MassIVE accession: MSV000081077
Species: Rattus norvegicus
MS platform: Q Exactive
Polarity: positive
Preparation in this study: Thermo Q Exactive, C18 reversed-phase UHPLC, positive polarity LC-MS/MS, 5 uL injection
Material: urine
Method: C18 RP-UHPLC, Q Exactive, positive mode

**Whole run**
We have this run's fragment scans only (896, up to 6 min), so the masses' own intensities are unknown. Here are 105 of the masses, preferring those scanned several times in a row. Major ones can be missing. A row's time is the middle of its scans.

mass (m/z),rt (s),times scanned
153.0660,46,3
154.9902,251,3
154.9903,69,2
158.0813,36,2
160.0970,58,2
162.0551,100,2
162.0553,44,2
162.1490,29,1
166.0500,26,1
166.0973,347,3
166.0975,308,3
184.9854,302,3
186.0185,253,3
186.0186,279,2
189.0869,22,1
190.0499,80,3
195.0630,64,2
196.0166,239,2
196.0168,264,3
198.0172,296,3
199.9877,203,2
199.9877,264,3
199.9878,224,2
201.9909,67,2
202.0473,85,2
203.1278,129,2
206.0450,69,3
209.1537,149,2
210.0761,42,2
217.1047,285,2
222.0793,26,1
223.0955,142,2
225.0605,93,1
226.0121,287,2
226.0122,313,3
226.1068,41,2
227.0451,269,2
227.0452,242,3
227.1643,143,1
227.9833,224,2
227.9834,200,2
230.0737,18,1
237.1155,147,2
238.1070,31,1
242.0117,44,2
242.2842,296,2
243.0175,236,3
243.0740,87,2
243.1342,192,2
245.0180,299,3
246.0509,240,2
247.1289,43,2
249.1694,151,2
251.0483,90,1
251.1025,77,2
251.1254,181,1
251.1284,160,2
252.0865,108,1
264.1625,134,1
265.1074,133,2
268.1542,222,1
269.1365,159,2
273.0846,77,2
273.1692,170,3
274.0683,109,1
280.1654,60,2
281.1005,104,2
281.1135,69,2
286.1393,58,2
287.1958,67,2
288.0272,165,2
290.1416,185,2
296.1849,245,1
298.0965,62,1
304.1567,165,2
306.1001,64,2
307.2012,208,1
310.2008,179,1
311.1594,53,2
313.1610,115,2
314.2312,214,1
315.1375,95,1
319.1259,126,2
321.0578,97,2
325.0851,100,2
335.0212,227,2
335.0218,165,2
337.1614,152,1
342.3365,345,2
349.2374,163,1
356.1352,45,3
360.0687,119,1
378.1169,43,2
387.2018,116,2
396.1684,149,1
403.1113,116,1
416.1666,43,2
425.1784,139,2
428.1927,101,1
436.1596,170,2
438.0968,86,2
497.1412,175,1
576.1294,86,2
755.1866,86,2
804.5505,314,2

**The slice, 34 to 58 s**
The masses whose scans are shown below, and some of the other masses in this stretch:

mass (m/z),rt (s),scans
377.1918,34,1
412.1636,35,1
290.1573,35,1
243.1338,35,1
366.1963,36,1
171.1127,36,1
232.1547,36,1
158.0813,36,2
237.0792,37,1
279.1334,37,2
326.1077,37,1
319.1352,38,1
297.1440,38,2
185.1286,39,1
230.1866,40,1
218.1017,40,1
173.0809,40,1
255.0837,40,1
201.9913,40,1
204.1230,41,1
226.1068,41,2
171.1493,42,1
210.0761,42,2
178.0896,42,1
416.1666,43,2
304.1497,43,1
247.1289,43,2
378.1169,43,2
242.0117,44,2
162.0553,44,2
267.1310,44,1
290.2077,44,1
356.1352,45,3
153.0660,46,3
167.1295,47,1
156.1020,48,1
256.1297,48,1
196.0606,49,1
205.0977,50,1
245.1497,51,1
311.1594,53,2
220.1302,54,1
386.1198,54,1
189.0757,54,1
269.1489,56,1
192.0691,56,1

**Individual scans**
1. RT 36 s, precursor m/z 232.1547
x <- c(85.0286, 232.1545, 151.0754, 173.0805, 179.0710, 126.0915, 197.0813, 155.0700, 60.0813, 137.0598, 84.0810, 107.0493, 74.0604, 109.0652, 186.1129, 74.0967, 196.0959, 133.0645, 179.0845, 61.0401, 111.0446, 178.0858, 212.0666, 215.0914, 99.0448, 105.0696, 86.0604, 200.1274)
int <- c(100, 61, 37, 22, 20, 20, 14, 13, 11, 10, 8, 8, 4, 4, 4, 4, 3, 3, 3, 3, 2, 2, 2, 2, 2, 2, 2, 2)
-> Level 3: CAR 4:0 | C11H21NO4 | [M+H]+. The spectrum gives chain length, not branching or attachment site.
Peak assignments:
60.0813 C3H10N+
74.0604 C3H8NO+
84.0810 C5H10N+
85.0286 C4H5O2+
107.0493 C7H7O+
126.0915 C7H12NO+
137.0598 C8H9O2+
151.0754 C9H11O2+
155.0700 C8H11O3+
173.0805 C8H13O4+ (C3H9N lost)
232.1545 C11H22NO4+ (precursor)

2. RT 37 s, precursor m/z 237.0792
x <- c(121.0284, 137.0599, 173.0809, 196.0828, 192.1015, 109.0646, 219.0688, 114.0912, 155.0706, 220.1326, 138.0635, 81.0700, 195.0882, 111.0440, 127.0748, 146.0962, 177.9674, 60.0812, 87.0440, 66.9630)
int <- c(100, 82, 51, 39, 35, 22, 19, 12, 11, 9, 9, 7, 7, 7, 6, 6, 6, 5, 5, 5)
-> Mass differences fit H2O to 219.0688. Small ions: 146.0962 C10H12N+, 81.0700 C6H9+.

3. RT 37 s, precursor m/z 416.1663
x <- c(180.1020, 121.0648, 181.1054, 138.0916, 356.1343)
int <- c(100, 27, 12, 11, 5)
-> Ranked ion formulas (unconfirmed): C17H26N3O9+, score 0.66. If C17H26N3O9+: assigned ions: 356.1343 C16H22NO8+, 180.1020 C10H14NO2+, 138.0916 C8H12NO+, 121.0648 C8H9O+.

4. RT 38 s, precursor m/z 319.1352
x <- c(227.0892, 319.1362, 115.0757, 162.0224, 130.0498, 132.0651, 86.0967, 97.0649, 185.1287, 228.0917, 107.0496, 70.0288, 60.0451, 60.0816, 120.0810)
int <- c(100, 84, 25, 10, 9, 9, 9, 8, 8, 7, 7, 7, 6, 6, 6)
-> Small ions: 115.0757 C6H11O2+, 107.0496 C7H7O+, 97.0649 C6H9O+, 86.0967 C5H12N+, 70.0288 C3H4NO+, 60.0816 C3H10N+, 60.0451 C2H6NO+.

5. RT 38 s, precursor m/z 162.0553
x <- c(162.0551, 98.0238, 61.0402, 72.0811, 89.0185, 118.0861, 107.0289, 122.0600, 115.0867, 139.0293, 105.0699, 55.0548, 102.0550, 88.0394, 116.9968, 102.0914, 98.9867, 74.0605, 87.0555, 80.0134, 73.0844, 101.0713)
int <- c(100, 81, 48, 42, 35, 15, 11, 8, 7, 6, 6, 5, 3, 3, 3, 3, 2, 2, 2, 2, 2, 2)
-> Best ion formula, uncertain: C9H8NO2+. Another ion of the same compound would help confirm this.

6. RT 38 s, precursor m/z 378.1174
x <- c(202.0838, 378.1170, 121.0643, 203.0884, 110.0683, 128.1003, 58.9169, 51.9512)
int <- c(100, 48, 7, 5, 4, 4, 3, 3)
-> Best ion formula, uncertain: C16H21NNaO8+. A better scan would help confirm this. (p = 0.71).
Peak assignments:
121.0643 C8H9O+
202.0838 C10H13NNaO2+
378.1170 C16H21NNaO8+ (precursor)

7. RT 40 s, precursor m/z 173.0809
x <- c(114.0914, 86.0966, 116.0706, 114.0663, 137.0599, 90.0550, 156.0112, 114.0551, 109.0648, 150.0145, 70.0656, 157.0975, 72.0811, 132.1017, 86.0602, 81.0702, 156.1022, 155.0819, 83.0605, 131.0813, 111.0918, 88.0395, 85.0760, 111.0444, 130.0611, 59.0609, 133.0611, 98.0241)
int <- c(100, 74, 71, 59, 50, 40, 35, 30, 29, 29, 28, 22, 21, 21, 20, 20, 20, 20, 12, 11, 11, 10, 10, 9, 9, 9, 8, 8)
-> Mass differences fit 2 H2O to 137.0599, CH2O2 + H2O to 109.0648. Small ions: 131.0813 C5H11N2O2+, 116.0706 C5H10NO2+, 114.0663 C4H8N3O+, 114.0551 C5H8NO2+, 111.0444 C6H7O2+, 109.0648 C7H9O+, 98.0241 C4H4NO2+, 83.0605 C4H7N2+, 81.0702 C6H9+, 70.0656 C4H8N+.

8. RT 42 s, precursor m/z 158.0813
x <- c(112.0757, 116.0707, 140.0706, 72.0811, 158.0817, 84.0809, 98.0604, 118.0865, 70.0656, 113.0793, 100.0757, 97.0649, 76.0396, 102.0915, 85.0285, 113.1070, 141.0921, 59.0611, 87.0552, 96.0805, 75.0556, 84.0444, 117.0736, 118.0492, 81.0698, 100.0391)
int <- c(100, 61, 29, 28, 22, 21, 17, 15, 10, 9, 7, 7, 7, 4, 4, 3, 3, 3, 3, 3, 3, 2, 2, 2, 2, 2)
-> Ion formula C7H12NO3+; adduct and structure open. (p = 1.00).
Peak assignments:
70.0656 C4H8N+ (C3H4O3 lost)
72.0811 C4H10N+ (C3H2O3 lost)
76.0396 C2H6NO2+ (C5H6O lost)
84.0809 C5H10N+ (C2H2O3 lost)
97.0649 C6H9O+ (CH3NO2 lost)
98.0604 C5H8NO+ (C2H4O2 lost)
100.0757 C5H10NO+ (C2H2O2 lost)
102.0915 C5H12NO+ (C2O2 lost)
112.0757 C6H10NO+ (CH2O2 lost)
116.0707 C5H10NO2+ (C2H2O lost)
140.0706 C7H10NO2+ (H2O lost)
158.0817 C7H12NO3+ (precursor)

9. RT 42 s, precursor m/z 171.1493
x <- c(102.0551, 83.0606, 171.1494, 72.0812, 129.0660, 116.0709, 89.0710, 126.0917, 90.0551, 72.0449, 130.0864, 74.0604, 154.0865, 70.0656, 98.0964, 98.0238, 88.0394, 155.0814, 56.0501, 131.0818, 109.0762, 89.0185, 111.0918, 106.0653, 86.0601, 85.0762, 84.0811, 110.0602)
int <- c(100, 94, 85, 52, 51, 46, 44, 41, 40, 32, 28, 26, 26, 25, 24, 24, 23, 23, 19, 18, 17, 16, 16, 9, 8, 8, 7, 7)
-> Best ion formula, uncertain: C9H19N2O+. The call may need more than this one scan.

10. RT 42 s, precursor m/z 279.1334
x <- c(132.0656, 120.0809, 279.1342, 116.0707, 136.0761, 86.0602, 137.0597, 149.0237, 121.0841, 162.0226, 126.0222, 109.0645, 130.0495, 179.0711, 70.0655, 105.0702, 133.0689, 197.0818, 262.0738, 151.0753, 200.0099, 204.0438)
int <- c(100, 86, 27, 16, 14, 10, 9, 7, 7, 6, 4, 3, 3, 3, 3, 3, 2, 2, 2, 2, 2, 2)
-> [M+H]+ of C14H18N2O4; a weak lead is NC(Cc1ccccc1)C(=O)N1CC(O)CC1C(=O)O or something close to it. (p = 0.69). Class: Carboxylic acids and derivatives.
Peak assignments:
86.0602 C4H8NO+
116.0707 C5H10NO2+
120.0809 C8H10N+
132.0656 C5H10NO3+
136.0761 C8H10NO+
137.0597 C8H9O2+
149.0237 C8H5O3+
279.1342 C14H19N2O4+ (precursor)

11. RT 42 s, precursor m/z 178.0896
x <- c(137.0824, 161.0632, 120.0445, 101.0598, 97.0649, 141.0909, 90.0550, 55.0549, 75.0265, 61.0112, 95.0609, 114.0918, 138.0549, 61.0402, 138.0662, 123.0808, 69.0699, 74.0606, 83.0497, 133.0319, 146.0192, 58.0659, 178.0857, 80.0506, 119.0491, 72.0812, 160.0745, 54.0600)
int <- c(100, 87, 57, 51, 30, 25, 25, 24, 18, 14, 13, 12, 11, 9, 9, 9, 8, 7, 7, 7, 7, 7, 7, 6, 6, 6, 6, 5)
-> Likely formula C7H15NO2S ([M+H]+, ion C7H16NO2S+). (p = 0.82).
Peak assignments:
55.0549 C4H7+
58.0659 C3H8N+
61.0112 C2H5S+
69.0699 C5H9+
72.0812 C4H10N+
74.0606 C3H8NO+
75.0265 C3H7S+
83.0497 C5H7O+
90.0550 C3H8NO2+ (C4H8S lost)
97.0649 C6H9O+
101.0598 C5H9O2+ (C2H7NS lost)
114.0918 C6H12NO+ (CH4OS lost)
133.0319 C5H9O2S+ (C2H7N lost)
161.0632 C7H13O2S+ (NH3 lost)

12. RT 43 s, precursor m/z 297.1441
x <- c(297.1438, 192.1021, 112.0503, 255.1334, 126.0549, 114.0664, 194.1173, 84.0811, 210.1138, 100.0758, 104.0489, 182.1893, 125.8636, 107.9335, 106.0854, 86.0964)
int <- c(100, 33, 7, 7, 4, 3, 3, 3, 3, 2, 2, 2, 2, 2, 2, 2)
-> Likely formula C14H20N2O5 ([M+H]+, ion C14H21N2O5+). (p = 0.89). Class: Carboxylic acids and derivatives. A better scan would help confirm this.
Possible structures for C14H20N2O5 [M+H]+ (probability):
CC(=O)NC(CCCCn1cc(O)c(=O)cc1C)C(=O)O (in silico): 6%
CC(=O)NC(CCCCn1ccc(=O)c(O)c1C)C(=O)O (in silico): 4%
CC(=O)NC(CCCCNCC(=O)c1ccco1)C(=O)O (in silico): 3%
other: 87%
Peak assignments:
84.0811 C5H10N+
86.0964 C5H12N+
100.0758 C5H10NO+
104.0489 C7H6N+
106.0854 C4H12NO2+
126.0549 C6H8NO2+
192.1021 C11H14NO2+
194.1173 C11H16NO2+
255.1334 C12H19N2O4+ (C2H2O lost)
297.1438 C14H21N2O5+ (precursor)

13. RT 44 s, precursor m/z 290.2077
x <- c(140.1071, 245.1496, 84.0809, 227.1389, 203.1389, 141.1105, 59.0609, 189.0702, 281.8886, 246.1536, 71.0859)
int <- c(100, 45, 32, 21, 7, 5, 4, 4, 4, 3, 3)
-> Likely formula C13H27N3O4 ([M+H]+, ion C13H28N3O4+). (p = 0.70).
Possible structures for C13H24N2O4 [M+NH4]+ (probability):
N-octanoylglutamine, CCCCCCCC(=O)NC(CCC(N)=O)C(=O)O: 19%
other: 81%
Peak assignments:
59.0609 C2H7N2+
84.0809 C5H10N+
140.1071 C8H14NO+
203.1389 C9H19N2O3+ (C4H9NO lost)
227.1389 C11H19N2O3+
245.1496 C11H21N2O4+ (C2H7N lost)

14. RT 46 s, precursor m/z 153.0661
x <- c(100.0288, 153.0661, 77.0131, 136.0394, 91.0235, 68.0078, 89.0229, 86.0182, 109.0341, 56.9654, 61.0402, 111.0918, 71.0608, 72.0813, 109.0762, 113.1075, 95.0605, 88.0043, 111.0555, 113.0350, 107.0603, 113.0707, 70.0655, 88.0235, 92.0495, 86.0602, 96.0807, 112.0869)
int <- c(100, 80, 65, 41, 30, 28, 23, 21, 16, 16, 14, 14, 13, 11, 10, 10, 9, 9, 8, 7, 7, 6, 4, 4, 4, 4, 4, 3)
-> Likely formula C7H8N2O2 ([M+H]+, ion C7H9N2O2+). Some main peaks are unassigned, so the spectrum may be mixed.

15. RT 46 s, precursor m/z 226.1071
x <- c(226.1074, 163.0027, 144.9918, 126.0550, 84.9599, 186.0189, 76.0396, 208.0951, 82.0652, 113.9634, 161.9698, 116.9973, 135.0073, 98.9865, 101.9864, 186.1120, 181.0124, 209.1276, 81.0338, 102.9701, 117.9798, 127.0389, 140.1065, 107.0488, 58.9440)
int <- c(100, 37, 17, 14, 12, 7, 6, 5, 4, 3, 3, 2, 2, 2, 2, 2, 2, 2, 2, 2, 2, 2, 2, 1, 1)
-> Best ion formula, uncertain: C11H16NO4+. Another ion of the same compound would help confirm this.

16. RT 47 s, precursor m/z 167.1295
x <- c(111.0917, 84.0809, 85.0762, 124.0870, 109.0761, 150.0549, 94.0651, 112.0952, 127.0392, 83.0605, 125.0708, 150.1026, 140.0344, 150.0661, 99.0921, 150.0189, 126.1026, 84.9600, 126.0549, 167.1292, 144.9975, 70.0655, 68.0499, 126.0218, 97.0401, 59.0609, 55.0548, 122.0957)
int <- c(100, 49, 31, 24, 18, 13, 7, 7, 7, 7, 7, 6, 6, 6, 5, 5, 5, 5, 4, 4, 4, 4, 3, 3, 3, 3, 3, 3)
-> Likely formula C8H14N4 ([M+H]+, ion C8H15N4+). (p = 0.72).
Peak assignments:
83.0605 C4H7N2+ (C4H8N2 lost)
84.0809 C5H10N+ (C3H5N3 lost)
85.0762 C4H9N2+ (C4H6N2 lost)
94.0651 C6H8N+ (C2H7N3 lost)
99.0921 C5H11N2+ (C3H4N2 lost)
109.0761 C6H9N2+ (C2H6N2 lost)
111.0917 C6H11N2+ (C2H4N2 lost)
124.0870 C6H10N3+ (C2H5N lost)
126.1026 C6H12N3+ (C2H3N lost)
150.1026 C8H12N3+ (NH3 lost)
167.1292 C8H15N4+ (precursor)

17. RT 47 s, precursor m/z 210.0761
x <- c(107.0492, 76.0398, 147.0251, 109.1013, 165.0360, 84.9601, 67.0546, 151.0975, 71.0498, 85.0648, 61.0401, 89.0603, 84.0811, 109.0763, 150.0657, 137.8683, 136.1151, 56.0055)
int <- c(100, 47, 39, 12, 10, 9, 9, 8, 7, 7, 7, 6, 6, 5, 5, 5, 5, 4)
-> [M+H]+ of C10H11NO4, probably 4-Hydroxyphenylacetylglycine, O=C(O)CNC(=O)Cc1ccc(O)cc1. (p = 0.78). Class: Carboxylic acids and derivatives.
Possible structures for C10H11NO4 [M+H]+ (probability):
4-Hydroxyphenylacetylglycine, O=C(O)CNC(=O)Cc1ccc(O)cc1: 78%
other: 22%
Peak assignments:
67.0546 C5H7+
71.0498 C4H7O+
76.0398 C2H6NO2+
85.0648 C5H9O+
89.0603 C4H9O2+
107.0492 C7H7O+ hydroxybenzyl

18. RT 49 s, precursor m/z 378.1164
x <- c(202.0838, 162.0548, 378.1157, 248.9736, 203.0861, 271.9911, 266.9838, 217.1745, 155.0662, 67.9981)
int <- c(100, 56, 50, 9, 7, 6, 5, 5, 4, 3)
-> Best ion formula, uncertain: C16H21NNaO8+. A better scan would help confirm this. (p = 0.72).
Peak assignments:
162.0548 C9H8NO2+
202.0838 C10H13NNaO2+
378.1157 C16H21NNaO8+ (precursor)

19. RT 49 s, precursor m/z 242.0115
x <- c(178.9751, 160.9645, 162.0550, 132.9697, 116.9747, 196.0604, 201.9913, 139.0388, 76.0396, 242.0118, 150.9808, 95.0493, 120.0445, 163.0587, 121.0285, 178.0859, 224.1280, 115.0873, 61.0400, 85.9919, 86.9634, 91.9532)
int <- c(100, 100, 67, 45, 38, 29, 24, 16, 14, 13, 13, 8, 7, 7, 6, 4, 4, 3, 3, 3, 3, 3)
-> Mass differences fit SO3 to 162.0550. Small ions: 95.0493 C6H7O+.

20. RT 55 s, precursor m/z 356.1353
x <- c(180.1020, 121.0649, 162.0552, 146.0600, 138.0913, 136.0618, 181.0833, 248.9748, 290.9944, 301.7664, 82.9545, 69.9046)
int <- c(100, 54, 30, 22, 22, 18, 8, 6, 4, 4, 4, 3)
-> Likely formula C16H21NO8 ([M+H]+, ion C16H22NO8+). (p = 0.94).
Possible structures for C16H21NO8 [M+H]+ (probability):
CC(=O)NCCc1ccc(OC2OC(C(=O)O)C(O)C(O)C2O)cc1 (in silico): 21%
other: 79%
Peak assignments:
121.0649 C8H9O+
138.0913 C8H12NO+
146.0600 C9H8NO+
162.0552 C9H8NO2+
180.1020 C10H14NO2+

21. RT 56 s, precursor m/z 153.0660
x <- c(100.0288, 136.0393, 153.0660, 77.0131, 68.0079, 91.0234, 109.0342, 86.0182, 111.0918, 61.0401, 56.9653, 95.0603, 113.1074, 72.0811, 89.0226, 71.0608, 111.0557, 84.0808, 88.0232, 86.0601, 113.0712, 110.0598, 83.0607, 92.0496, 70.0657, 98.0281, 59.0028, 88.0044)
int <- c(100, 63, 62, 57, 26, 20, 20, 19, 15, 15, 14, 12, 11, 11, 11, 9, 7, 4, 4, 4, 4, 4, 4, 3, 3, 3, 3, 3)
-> Likely formula C7H8N2O2 ([M+H]+, ion C7H9N2O2+). Some main peaks are unassigned, so the spectrum may be mixed.

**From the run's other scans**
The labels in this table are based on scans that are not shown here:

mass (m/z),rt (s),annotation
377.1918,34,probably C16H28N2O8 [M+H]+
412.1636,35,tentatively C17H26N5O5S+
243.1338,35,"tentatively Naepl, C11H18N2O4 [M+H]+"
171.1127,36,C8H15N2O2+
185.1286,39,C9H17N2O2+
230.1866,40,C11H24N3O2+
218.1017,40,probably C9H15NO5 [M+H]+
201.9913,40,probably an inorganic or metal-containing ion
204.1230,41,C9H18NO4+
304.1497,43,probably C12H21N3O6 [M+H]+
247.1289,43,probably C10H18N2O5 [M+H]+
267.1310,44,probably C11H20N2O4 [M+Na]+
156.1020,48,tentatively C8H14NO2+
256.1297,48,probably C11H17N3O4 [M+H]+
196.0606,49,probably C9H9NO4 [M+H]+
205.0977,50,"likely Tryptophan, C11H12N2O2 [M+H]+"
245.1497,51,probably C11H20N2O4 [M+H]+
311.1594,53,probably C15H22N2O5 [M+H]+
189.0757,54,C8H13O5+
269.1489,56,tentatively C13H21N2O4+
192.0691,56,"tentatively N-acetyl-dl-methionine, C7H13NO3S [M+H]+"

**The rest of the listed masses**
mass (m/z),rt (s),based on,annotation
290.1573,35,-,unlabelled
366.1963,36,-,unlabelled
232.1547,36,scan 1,"CAR 4:0, C11H21NO4 [M+H]+"
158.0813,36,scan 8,C7H12NO3+
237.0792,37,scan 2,unlabelled
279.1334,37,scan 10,"tentatively NC(Cc1ccccc1)C(=O)N1CC(O)CC1C(=O)O or an isomer, C14H18N2O4 [M+H]+"
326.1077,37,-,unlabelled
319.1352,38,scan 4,unlabelled
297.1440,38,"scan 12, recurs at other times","probably C14H20N2O5 [M+H]+ (perhaps background, or a peak's tail)"
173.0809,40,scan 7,unlabelled
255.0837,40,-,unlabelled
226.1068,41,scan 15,tentatively C11H16NO4+
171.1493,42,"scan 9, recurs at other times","tentatively C9H19N2O+ (perhaps background, or a peak's tail)"
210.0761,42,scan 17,"likely 4-Hydroxyphenylacetylglycine, C10H11NO4 [M+H]+"
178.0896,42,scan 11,probably C7H15NO2S [M+H]+
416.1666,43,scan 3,unlabelled
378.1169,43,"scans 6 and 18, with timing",probably [M+Na]+ of the molecule that gives 356.1352 (C16H21NO8)
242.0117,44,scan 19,unlabelled
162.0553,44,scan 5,tentatively C9H8NO2+
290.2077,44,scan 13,probably C13H27N3O4 [M+H]+
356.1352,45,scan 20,probably C16H21NO8 [M+H]+
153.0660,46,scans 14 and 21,probably C7H8N2O2 [M+H]+ (the spectrum may be mixed)
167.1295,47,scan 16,probably C8H14N4 [M+H]+
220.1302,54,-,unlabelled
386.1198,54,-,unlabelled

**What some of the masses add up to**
- At 45 s, 2 masses probably come from one molecule, C16H21NO8: 356.1352 [M+H]+ and 378.1169 [M+Na]+.